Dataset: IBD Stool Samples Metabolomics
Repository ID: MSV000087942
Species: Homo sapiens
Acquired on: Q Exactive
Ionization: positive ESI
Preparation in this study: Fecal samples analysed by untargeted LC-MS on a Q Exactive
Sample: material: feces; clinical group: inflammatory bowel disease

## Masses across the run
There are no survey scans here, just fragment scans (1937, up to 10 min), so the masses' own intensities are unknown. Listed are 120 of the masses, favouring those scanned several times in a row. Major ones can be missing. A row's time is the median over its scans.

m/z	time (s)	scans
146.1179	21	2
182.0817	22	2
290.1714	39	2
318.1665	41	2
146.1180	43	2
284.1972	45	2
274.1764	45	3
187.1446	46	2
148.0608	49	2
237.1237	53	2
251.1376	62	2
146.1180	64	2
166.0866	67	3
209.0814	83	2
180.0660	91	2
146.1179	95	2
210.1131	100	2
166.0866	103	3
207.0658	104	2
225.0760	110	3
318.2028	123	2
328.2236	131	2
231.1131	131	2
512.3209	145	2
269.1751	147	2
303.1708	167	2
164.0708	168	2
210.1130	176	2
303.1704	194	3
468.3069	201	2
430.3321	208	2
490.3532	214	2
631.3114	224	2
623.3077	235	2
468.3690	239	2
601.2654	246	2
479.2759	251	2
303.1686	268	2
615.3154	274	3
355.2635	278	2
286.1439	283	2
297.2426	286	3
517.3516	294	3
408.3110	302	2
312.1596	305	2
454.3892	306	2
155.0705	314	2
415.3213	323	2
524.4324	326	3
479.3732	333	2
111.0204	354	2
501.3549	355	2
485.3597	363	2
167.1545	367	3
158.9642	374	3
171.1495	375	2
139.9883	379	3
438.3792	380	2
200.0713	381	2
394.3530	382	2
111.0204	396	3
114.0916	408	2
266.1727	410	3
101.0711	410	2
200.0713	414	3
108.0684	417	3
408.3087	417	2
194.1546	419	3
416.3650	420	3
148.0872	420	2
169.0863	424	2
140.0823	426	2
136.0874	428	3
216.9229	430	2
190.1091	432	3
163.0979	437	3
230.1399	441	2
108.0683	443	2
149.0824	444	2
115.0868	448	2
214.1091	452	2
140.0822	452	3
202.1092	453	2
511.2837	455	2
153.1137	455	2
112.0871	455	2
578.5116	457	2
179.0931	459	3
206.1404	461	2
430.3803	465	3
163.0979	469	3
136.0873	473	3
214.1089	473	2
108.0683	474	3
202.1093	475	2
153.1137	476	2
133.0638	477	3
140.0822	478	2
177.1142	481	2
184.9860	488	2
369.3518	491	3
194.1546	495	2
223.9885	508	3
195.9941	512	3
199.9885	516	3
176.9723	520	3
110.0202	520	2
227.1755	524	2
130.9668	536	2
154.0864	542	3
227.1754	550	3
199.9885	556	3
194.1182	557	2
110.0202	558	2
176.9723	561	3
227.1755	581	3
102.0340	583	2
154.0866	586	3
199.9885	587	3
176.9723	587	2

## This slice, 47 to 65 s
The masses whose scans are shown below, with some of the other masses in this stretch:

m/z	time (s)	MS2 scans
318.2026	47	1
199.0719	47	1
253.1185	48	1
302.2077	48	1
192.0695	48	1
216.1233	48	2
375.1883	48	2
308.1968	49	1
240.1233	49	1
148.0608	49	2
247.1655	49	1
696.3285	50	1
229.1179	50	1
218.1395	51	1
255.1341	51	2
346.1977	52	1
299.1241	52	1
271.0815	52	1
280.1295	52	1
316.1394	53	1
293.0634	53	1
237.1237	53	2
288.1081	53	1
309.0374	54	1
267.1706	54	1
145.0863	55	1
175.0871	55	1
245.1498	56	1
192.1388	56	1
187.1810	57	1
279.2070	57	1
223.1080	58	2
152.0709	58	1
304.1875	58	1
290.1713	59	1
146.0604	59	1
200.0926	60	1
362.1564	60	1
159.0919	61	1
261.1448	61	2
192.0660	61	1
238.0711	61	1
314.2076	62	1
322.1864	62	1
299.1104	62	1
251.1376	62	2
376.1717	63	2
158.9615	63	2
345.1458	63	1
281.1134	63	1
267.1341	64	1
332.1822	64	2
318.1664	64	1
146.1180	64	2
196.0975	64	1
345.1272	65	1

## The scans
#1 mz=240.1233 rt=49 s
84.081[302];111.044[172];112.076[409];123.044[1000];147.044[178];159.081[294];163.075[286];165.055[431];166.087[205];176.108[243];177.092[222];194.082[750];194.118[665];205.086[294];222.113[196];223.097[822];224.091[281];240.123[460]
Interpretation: Composition C12H18NO4+; not identified further.
Peak formulas, by exact mass:
  240.123 C12H18NO4+ (precursor)
  224.091 C11H14NO4+ (loss of CH4)
  223.097 C12H15O4+ (loss of NH3)
  222.113 C12H16NO3+ (loss of H2O)
  205.086 C12H13O3+ (loss of H2O + NH3)
  194.118 C11H16NO2+ (loss of CH2O2)
  194.082 C10H12NO3+ (loss of C2H6O)
  177.092 C11H13O2+ (loss of CH5NO2)
  176.108 C11H14NO+ (loss of CH2O2 + H2O)
  166.087 C9H12NO2+ (loss of C3H6O2)
  165.055 C9H9O3+ (loss of C3H9NO)
  163.075 C10H11O2+ (loss of C2H7NO2)
  159.081 C11H11O+
  147.044 C9H7O2+
  123.044 C7H7O2+
  112.076 C6H10NO+
  111.044 C6H7O2+
  84.081 C5H10N+

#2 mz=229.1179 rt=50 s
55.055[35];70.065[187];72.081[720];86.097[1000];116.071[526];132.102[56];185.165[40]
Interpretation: Likely formula C10H16N2O4 ([M+H]+, ion C10H17N2O4+). Class: Carboxylic acids and derivatives.
Possible structures for C10H16N2O4 [M+H]+ (probability):
  Pyroglutamylvaline, CC(C)C(NC(=O)C1CCC(=O)N1)C(=O)O, p=24%
  Hydroxyprolyl-Proline, O=C(O)C1CCCN1C(=O)C1CC(O)CN1, p=3%
  CC(C)C(N)C(=O)N1C(=O)CCC1C(=O)O, p=3%
  something else, p=70%
Peak formulas, by exact mass:
  132.102 C6H14NO2+ (loss of C4H3NO2)
  116.071 C5H10NO2+
  86.097 C5H12N+
  72.081 C4H10N+
  70.065 C4H8N+

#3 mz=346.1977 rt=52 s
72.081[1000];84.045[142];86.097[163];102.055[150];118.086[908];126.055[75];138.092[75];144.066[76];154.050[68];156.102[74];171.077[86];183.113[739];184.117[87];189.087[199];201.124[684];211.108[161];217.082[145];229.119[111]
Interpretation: Tentatively Glu-Val-Val, CC(C)C(NC(=O)C(NC(=O)C(N)CCC(=O)O)C(C)C)C(=O)O or a related isomer (C15H27N3O6, [M+H]+). Class: Polypeptides.
Peak formulas, by exact mass:
  229.119 C10H17N2O4+
  217.082 C8H13N2O5+
  211.108 C10H15N2O3+
  201.124 C9H17N2O3+
  189.087 C7H13N2O4+
  183.113 C9H15N2O2+
  171.077 C7H11N2O3+
  156.102 C8H14NO2+
  154.050 C7H8NO3+
  144.066 C6H10NO3+
  138.092 C8H12NO+
  126.055 C6H8NO2+
  118.086 C5H12NO2+
  102.055 C4H8NO2+
  86.097 C5H12N+
  84.045 C4H6NO+
  72.081 C4H10N+

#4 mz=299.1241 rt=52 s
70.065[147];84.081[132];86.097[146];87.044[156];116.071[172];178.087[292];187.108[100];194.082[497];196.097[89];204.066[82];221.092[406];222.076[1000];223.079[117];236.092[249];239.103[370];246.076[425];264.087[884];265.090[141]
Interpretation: Best ion formula, uncertain: C13H19N2O6+.
Possible structures for C13H15NO6 [M+NH4]+ (probability):
  O=C(O)CCc1cc(O)c2n(c1=O)C(C(=O)O)CCC2, p=16%
  something else, p=84%
Peak formulas, by exact mass:
  264.087 C13H14NO5+ (loss of H2O + NH3)
  246.076 C13H12NO4+ (loss of 2 H2O + NH3)
  239.103 C11H15N2O4+ (loss of C2H4O2)
  236.092 C12H14NO4+ (loss of CH5NO2)
  222.076 C11H12NO4+ (loss of C2H7NO2)
  221.092 C11H13N2O3+ (loss of C2H6O3)
  204.066 C11H10NO3+
  196.097 C10H14NO3+
  194.082 C10H12NO3+
  187.108 C8H15N2O3+
  178.087 C10H12NO2+
  116.071 C5H10NO2+
  87.044 C4H7O2+
  86.097 C5H12N+
  84.081 C5H10N+
  70.065 C4H8N+

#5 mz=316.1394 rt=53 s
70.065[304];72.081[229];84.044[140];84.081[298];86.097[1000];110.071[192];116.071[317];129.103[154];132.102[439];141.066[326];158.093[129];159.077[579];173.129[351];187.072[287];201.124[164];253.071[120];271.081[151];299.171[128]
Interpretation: Best ion formula, uncertain: C14H22NO7+. Another ion of the same compound would help confirm this.
Peak formulas, by exact mass:
  271.081 C12H15O7+ (loss of C2H7N)
  253.071 C12H13O6+
  132.102 C6H14NO2+
  116.071 C5H10NO2+
  86.097 C5H12N+
  84.081 C5H10N+
  84.044 C4H6NO+
  72.081 C4H10N+
  70.065 C4H8N+

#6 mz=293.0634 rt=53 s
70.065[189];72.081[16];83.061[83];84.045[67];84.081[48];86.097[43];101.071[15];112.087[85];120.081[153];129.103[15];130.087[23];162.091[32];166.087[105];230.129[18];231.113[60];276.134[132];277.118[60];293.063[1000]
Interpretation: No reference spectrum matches. Formula: undetermined. By mass alone: 130.087 C6H12NO2+, 129.103 C6H13N2O+, 112.087 C5H10N3+, 101.071 C4H9N2O+, 86.097 C5H12N+, 84.081 C5H10N+, 84.045 C4H6NO+, 83.061 C4H7N2+, 72.081 C4H10N+, 70.065 C4H8N+. Possible markers: 86.097 (leucine or isoleucine immonium), 84.081 (lysine or pipecolate immonium), 84.045 (glutamate or glutamine fragment).

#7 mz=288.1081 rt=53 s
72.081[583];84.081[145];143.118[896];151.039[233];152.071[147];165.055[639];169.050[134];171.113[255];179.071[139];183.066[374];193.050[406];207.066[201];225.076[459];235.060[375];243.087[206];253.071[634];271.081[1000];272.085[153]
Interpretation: Composition C12H18NO7+; not identified further.
Peak formulas, by exact mass:
  271.081 C12H15O7+ (loss of NH3)
  253.071 C12H13O6+ (loss of H2O + NH3)
  243.087 C11H15O6+ (loss of CH3NO)
  235.060 C12H11O5+ (loss of 2 H2O + NH3)
  225.076 C11H13O5+ (loss of CH5NO2)
  207.066 C11H11O4+
  193.050 C10H9O4+
  183.066 C9H11O4+
  179.071 C10H11O3+
  169.050 C8H9O4+
  165.055 C9H9O3+
  152.071 C8H10NO2+
  151.039 C8H7O3+

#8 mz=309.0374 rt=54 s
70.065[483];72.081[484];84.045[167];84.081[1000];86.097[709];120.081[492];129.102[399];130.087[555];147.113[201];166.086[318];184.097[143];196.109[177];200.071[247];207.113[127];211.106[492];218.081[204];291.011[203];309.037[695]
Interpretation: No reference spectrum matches. Formula: undetermined. By mass alone: 130.087 C6H12NO2+, 86.097 C5H12N+, 84.081 C5H10N+, 84.045 C4H6NO+, 72.081 C4H10N+, 70.065 C4H8N+. Possible markers: 86.097 (leucine or isoleucine immonium), 84.081 (lysine or pipecolate immonium), 84.045 (glutamate or glutamine fragment).

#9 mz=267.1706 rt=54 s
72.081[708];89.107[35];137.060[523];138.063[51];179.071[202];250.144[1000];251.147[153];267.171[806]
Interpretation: Likely COc1cc(CCC(=O)NCCCCN)ccc1O (C14H22N2O3, [M+H]+).
Possible structures for C14H22N2O3 [M+H]+ (probability):
  COc1cc(CCC(=O)NCCCCN)ccc1O, p=76%
  something else, p=24%
Peak formulas, by exact mass:
  267.171 C14H23N2O3+ (precursor)
  250.144 C14H20NO3+ (loss of NH3)
  179.071 C10H11O3+ (piece *C(=O)CCc1ccc(O)c(OC)c1)
  137.060 C8H9O2+ (piece *Cc1ccc(O)c(OC)c1)
  72.081 C4H10N+ (piece *CCCCN)

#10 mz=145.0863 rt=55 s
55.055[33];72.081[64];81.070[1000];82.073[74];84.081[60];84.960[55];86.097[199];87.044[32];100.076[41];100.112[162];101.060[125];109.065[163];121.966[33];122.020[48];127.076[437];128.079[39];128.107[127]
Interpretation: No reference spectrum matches. Formula: undetermined. Precursor loses H2O to 127.076, 2 H2O to 109.065, CH2O2 + H2O to 81.070. By mass alone: 127.076 C7H11O2+, 101.060 C5H9O2+, 84.081 C5H10N+, 81.070 C6H9+, 72.081 C4H10N+.

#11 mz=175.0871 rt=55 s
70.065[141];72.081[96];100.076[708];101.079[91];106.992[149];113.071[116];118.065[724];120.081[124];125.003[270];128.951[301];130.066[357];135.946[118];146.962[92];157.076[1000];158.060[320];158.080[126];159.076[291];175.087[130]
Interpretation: Likely formula C10H10N2O ([M+H]+, ion C10H11N2O+).
Possible structures for C10H10N2O [M+H]+ (probability):
  2-amino-1-(1H-indol-3-yl)ethanone, NCC(=O)c1c[nH]c2ccccc12, p=33%
  something else, p=67%
Peak formulas, by exact mass:
  175.087 C10H11N2O+ (precursor)
  158.060 C10H8NO+ (loss of NH3)
  157.076 C10H9N2+ (loss of H2O)
  130.066 C9H8N+ (loss of CH3NO)
  120.081 C8H10N+ (loss of C2HNO)
  118.065 C8H8N+ (loss of C2H3NO)
  70.065 C4H8N+

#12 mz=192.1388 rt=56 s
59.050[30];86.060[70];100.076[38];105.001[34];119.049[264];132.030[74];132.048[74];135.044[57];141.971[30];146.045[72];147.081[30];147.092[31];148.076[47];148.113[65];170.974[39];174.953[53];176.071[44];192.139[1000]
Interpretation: Tentatively DEET, CCN(CC)C(=O)c1cccc(C)c1 (C12H17NO, [M+H]+).

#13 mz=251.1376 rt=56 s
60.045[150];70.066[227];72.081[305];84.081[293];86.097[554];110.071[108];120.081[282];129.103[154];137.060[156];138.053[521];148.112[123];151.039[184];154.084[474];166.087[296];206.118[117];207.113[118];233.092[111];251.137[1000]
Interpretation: Best ion formula, uncertain: C11H20N2NaO3+.
Peak formulas, by exact mass:
  251.137 C11H20N2NaO3+ (precursor)
  166.087 C9H12NO2+
  154.084 C6H13NNaO2+ (loss of C5H7NO)
  148.112 C10H14N+
  138.053 C5H9NNaO2+
  137.060 C8H9O2+
  129.103 C6H13N2O+
  120.081 C8H10N+
  86.097 C5H12N+
  84.081 C5H10N+
  72.081 C4H10N+
  70.066 C4H8N+
  60.045 C2H6NO+

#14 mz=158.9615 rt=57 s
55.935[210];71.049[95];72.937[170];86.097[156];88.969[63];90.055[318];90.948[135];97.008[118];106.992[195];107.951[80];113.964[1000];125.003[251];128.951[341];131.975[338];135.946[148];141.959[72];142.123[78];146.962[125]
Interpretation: Likely salt cluster ion.

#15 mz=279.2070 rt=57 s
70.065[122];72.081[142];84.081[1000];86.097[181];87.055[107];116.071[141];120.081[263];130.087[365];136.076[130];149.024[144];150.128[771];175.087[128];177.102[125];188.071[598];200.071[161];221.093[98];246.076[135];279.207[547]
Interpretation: Best ion formula, uncertain: C16H27N2O2+.
Peak formulas, by exact mass:
  279.207 C16H27N2O2+ (precursor)
  177.102 C10H13N2O+
  150.128 C10H16N+
  136.076 C8H10NO+
  130.087 C6H12NO2+
  120.081 C8H10N+
  116.071 C5H10NO2+
  87.055 C3H7N2O+
  86.097 C5H12N+
  84.081 C5H10N+
  72.081 C4H10N+
  70.065 C4H8N+

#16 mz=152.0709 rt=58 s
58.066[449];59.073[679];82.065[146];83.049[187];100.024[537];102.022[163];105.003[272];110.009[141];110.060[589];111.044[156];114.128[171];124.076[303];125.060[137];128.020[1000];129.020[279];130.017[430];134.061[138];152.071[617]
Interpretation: Best ion formula, uncertain: C8H10NO2+.

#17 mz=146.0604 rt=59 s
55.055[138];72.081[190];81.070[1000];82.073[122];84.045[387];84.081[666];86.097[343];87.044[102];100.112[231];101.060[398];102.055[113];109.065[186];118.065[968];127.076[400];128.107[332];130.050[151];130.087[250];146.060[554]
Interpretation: Composition C9H8NO+; not identified further. A better scan would help confirm this. Some main peaks are unassigned, so the spectrum may be mixed.

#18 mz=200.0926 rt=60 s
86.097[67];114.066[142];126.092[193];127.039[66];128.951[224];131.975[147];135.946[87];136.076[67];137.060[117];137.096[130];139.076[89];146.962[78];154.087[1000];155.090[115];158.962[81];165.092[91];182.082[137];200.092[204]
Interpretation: Best ion formula, uncertain: C9H14NO4+.
Peak formulas, by exact mass:
  200.092 C9H14NO4+ (precursor)
  182.082 C9H12NO3+ (loss of H2O)
  154.087 C8H12NO2+ (loss of CH2O2)
  139.076 C8H11O2+ (loss of CH3NO2)
  137.060 C8H9O2+ (loss of CH5NO2)
  136.076 C8H10NO+ (loss of CH2O2 + H2O)
  127.039 C6H7O3+ (loss of C3H7NO)
  126.092 C7H12NO+ (loss of C2H2O3)
  86.097 C5H12N+

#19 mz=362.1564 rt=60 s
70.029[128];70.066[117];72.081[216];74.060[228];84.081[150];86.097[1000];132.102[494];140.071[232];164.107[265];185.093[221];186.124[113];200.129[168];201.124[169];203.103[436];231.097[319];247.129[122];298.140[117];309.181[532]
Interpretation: Likely formula C14H23N3O8 ([M+H]+, ion C14H24N3O8+).
Possible structures for C14H23N3O8 [M+H]+ (probability):
  Asp-Asp-Leu, CC(C)CC(NC(=O)C(CC(=O)O)NC(=O)C(N)CC(=O)O)C(=O)O, p=8%
  Asp-Asp-Ile, CCC(C)C(NC(=O)C(CC(=O)O)NC(=O)C(N)CC(=O)O)C(=O)O, p=7%
  something else, p=85%
Peak formulas, by exact mass:
  298.140 C13H20N3O5+ (loss of CH2O2 + H2O)
  247.129 C10H19N2O5+
  231.097 C9H15N2O5+
  203.103 C8H15N2O4+
  201.124 C9H17N2O3+
  200.129 C10H18NO3+
  186.124 C8H16N3O2+
  185.093 C8H13N2O3+
  164.107 C10H14NO+
  140.071 C7H10NO2+
  132.102 C6H14NO2+
  86.097 C5H12N+
  84.081 C5H10N+
  74.060 C3H8NO+
  72.081 C4H10N+
  70.066 C4H8N+
  70.029 C3H4NO+

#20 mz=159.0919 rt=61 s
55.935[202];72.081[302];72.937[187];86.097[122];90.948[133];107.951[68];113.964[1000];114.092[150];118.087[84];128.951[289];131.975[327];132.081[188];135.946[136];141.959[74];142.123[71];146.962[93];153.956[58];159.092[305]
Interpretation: Best ion formula, uncertain: C10H11N2+. Some main peaks are unassigned, so the spectrum may be mixed.

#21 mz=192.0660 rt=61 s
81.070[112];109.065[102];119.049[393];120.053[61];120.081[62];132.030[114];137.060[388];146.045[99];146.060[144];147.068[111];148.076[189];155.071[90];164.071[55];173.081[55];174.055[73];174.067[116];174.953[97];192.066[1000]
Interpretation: Best ion formula, uncertain: C10H10NO3+. Possibly formed in the source.
Peak formulas, by exact mass:
  192.066 C10H10NO3+ (precursor)
  174.055 C10H8NO2+ (loss of H2O)
  164.071 C9H10NO2+ (loss of CO)
  148.076 C9H10NO+ (loss of CO2)
  147.068 C9H9NO+•
  146.060 C9H8NO+ (loss of CH2O2)
  137.060 C8H9O2+ (loss of C2HNO)
  120.081 C8H10N+ (loss of C2O3)
  119.049 C8H7O+ (loss of C2H3NO2)
  109.065 C7H9O+ (loss of C3HNO2)

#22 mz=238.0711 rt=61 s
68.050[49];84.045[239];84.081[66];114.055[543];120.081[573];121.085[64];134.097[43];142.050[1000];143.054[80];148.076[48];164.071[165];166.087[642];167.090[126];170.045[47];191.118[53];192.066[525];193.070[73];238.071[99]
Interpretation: Tentatively O=C(CN1C(=O)CCC1C(=O)O)c1ccco1 (C11H11NO5, [M+H]+). Class: Carboxylic acids and derivatives.
Possible structures for C11H11NO5 [M+H]+ (probability):
  O=C(CN1C(=O)CCC1C(=O)O)c1ccco1, p=68%
  something else, p=32%
Peak formulas, by exact mass:
  238.071 C11H12NO5+ (precursor)
  192.066 C10H10NO3+ (loss of CH2O2)
  170.045 C7H8NO4+ (loss of C4H4O)
  166.087 C9H12NO2+ (loss of C2O3)
  164.071 C9H10NO2+ (loss of C2H2O3)
  148.076 C9H10NO+ (loss of C2H2O4)
  142.050 C6H8NO3+ (loss of C5H4O2)
  120.081 C8H10N+
  114.055 C5H8NO2+
  84.045 C4H6NO+
  68.050 C4H6N+

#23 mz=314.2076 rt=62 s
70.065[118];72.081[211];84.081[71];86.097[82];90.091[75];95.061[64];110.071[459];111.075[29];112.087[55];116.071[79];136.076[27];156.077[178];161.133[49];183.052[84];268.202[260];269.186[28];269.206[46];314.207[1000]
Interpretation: Composition C15H28N3O4+; not identified further. Class: Carboxylic acids and derivatives.
Peak formulas, by exact mass:
  314.207 C15H28N3O4+ (precursor)
  269.186 C14H25N2O3+ (loss of CH3NO)
  268.202 C14H26N3O2+ (loss of CH2O2)
  161.133 C12H17+
  156.077 C6H10N3O2+
  136.076 C8H10NO+
  116.071 C5H10NO2+
  112.087 C5H10N3+
  110.071 C5H8N3+
  95.061 C5H7N2+
  90.091 C4H12NO+
  86.097 C5H12N+
  84.081 C5H10N+
  72.081 C4H10N+
  70.065 C4H8N+

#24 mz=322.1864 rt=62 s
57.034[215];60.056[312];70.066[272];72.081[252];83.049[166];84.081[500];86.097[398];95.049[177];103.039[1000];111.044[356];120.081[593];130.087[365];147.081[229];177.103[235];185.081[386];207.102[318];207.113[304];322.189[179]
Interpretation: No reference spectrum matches. Candidate ion formulas, none certain: C14H28NO7+ 0.62. If C14H28NO7+: fragment formulas: 207.102 C12H15O3+, 147.081 C10H11O+, 111.044 C6H7O2+, 103.039 C4H7O3+, 95.049 C6H7O+, 83.049 C5H7O+, 57.034 C3H5O+.

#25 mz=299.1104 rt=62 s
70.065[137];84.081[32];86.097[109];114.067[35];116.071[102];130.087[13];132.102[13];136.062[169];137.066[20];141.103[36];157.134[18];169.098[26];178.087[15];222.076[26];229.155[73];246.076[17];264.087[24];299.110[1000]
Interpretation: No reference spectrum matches. Candidate ion formulas, none certain: C10H15N6O5+ 0.15. By mass alone: 169.098 C8H13N2O2+, 141.103 C7H13N2O+, 136.062 C5H6N5+, 132.102 C6H14NO2+, 130.087 C6H12NO2+, 116.071 C5H10NO2+, 114.067 C4H8N3O+, 86.097 C5H12N+, 84.081 C5H10N+, 70.065 C4H8N+. Possible markers: 136.062 (protonated adenine), 86.097 (leucine or isoleucine immonium), 84.081 (lysine or pipecolate immonium).

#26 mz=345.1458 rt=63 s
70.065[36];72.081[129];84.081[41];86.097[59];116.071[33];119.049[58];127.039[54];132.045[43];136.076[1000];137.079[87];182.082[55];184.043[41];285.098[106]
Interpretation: Formula C18H20N2O5, ion [M+H]+. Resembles Tyr-Tyr (NC(Cc1ccc(O)cc1)C(=O)NC(Cc1ccc(O)cc1)C(=O)O) but not peak for peak; possibly an isomer.
Peak formulas, by exact mass:
  182.082 C9H12NO3+
  136.076 C8H10NO+
  119.049 C8H7O+

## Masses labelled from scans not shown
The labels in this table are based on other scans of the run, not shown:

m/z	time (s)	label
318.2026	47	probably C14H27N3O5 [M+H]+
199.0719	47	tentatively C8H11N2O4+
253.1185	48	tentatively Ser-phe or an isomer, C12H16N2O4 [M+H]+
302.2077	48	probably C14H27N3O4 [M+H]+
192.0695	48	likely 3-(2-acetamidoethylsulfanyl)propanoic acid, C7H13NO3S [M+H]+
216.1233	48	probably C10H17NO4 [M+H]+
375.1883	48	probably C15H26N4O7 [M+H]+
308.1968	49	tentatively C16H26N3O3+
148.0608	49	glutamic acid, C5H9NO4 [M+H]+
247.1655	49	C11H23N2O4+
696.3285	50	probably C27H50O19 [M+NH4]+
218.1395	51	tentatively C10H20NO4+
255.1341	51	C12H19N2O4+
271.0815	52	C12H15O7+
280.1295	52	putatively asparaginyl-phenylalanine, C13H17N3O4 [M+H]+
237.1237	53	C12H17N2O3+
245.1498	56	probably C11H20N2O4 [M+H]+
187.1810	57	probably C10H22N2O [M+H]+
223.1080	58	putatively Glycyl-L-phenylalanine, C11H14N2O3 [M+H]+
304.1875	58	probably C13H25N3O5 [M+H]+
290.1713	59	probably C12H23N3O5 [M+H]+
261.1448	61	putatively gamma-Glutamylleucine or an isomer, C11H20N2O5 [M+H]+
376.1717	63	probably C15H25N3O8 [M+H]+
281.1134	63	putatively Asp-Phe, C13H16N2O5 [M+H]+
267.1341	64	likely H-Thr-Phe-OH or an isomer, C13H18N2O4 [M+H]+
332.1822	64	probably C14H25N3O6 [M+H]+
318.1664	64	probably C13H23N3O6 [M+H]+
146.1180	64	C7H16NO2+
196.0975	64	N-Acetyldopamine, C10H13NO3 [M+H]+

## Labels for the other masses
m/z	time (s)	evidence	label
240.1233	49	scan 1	C12H18NO4+
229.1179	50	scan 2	probably C10H16N2O4 [M+H]+
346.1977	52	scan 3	tentatively Glu-Val-Val or an isomer, C15H27N3O6 [M+H]+
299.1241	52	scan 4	tentatively C13H19N2O6+
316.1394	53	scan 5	tentatively C14H22NO7+
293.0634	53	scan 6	not assigned
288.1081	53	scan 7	C12H18NO7+
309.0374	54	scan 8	not assigned
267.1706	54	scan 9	likely COc1cc(CCC(=O)NCCCCN)ccc1O, C14H22N2O3 [M+H]+
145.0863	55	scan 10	not assigned
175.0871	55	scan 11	probably C10H10N2O [M+H]+
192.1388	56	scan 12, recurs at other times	tentatively DEET, C12H17NO [M+H]+ (perhaps background, or a peak's tail)
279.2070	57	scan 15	tentatively C16H27N2O2+
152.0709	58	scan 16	tentatively C8H10NO2+
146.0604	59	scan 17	probably C9H8NO+ (the spectrum may be mixed)
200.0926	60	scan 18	tentatively C9H14NO4+
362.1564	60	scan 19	probably C14H23N3O8 [M+H]+
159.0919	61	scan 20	tentatively C10H11N2+ (the spectrum may be mixed)
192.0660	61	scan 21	tentatively C10H10NO3+
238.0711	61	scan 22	tentatively O=C(CN1C(=O)CCC1C(=O)O)c1ccco1, C11H11NO5 [M+H]+
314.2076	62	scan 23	C15H28N3O4+
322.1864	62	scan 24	not assigned
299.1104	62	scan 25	not assigned
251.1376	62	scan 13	tentatively C11H20N2NaO3+
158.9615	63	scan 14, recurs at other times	probably a salt cluster ion (perhaps background, or a peak's tail)
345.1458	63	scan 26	tentatively Tyr-Tyr or an isomer, C18H20N2O5 [M+H]+
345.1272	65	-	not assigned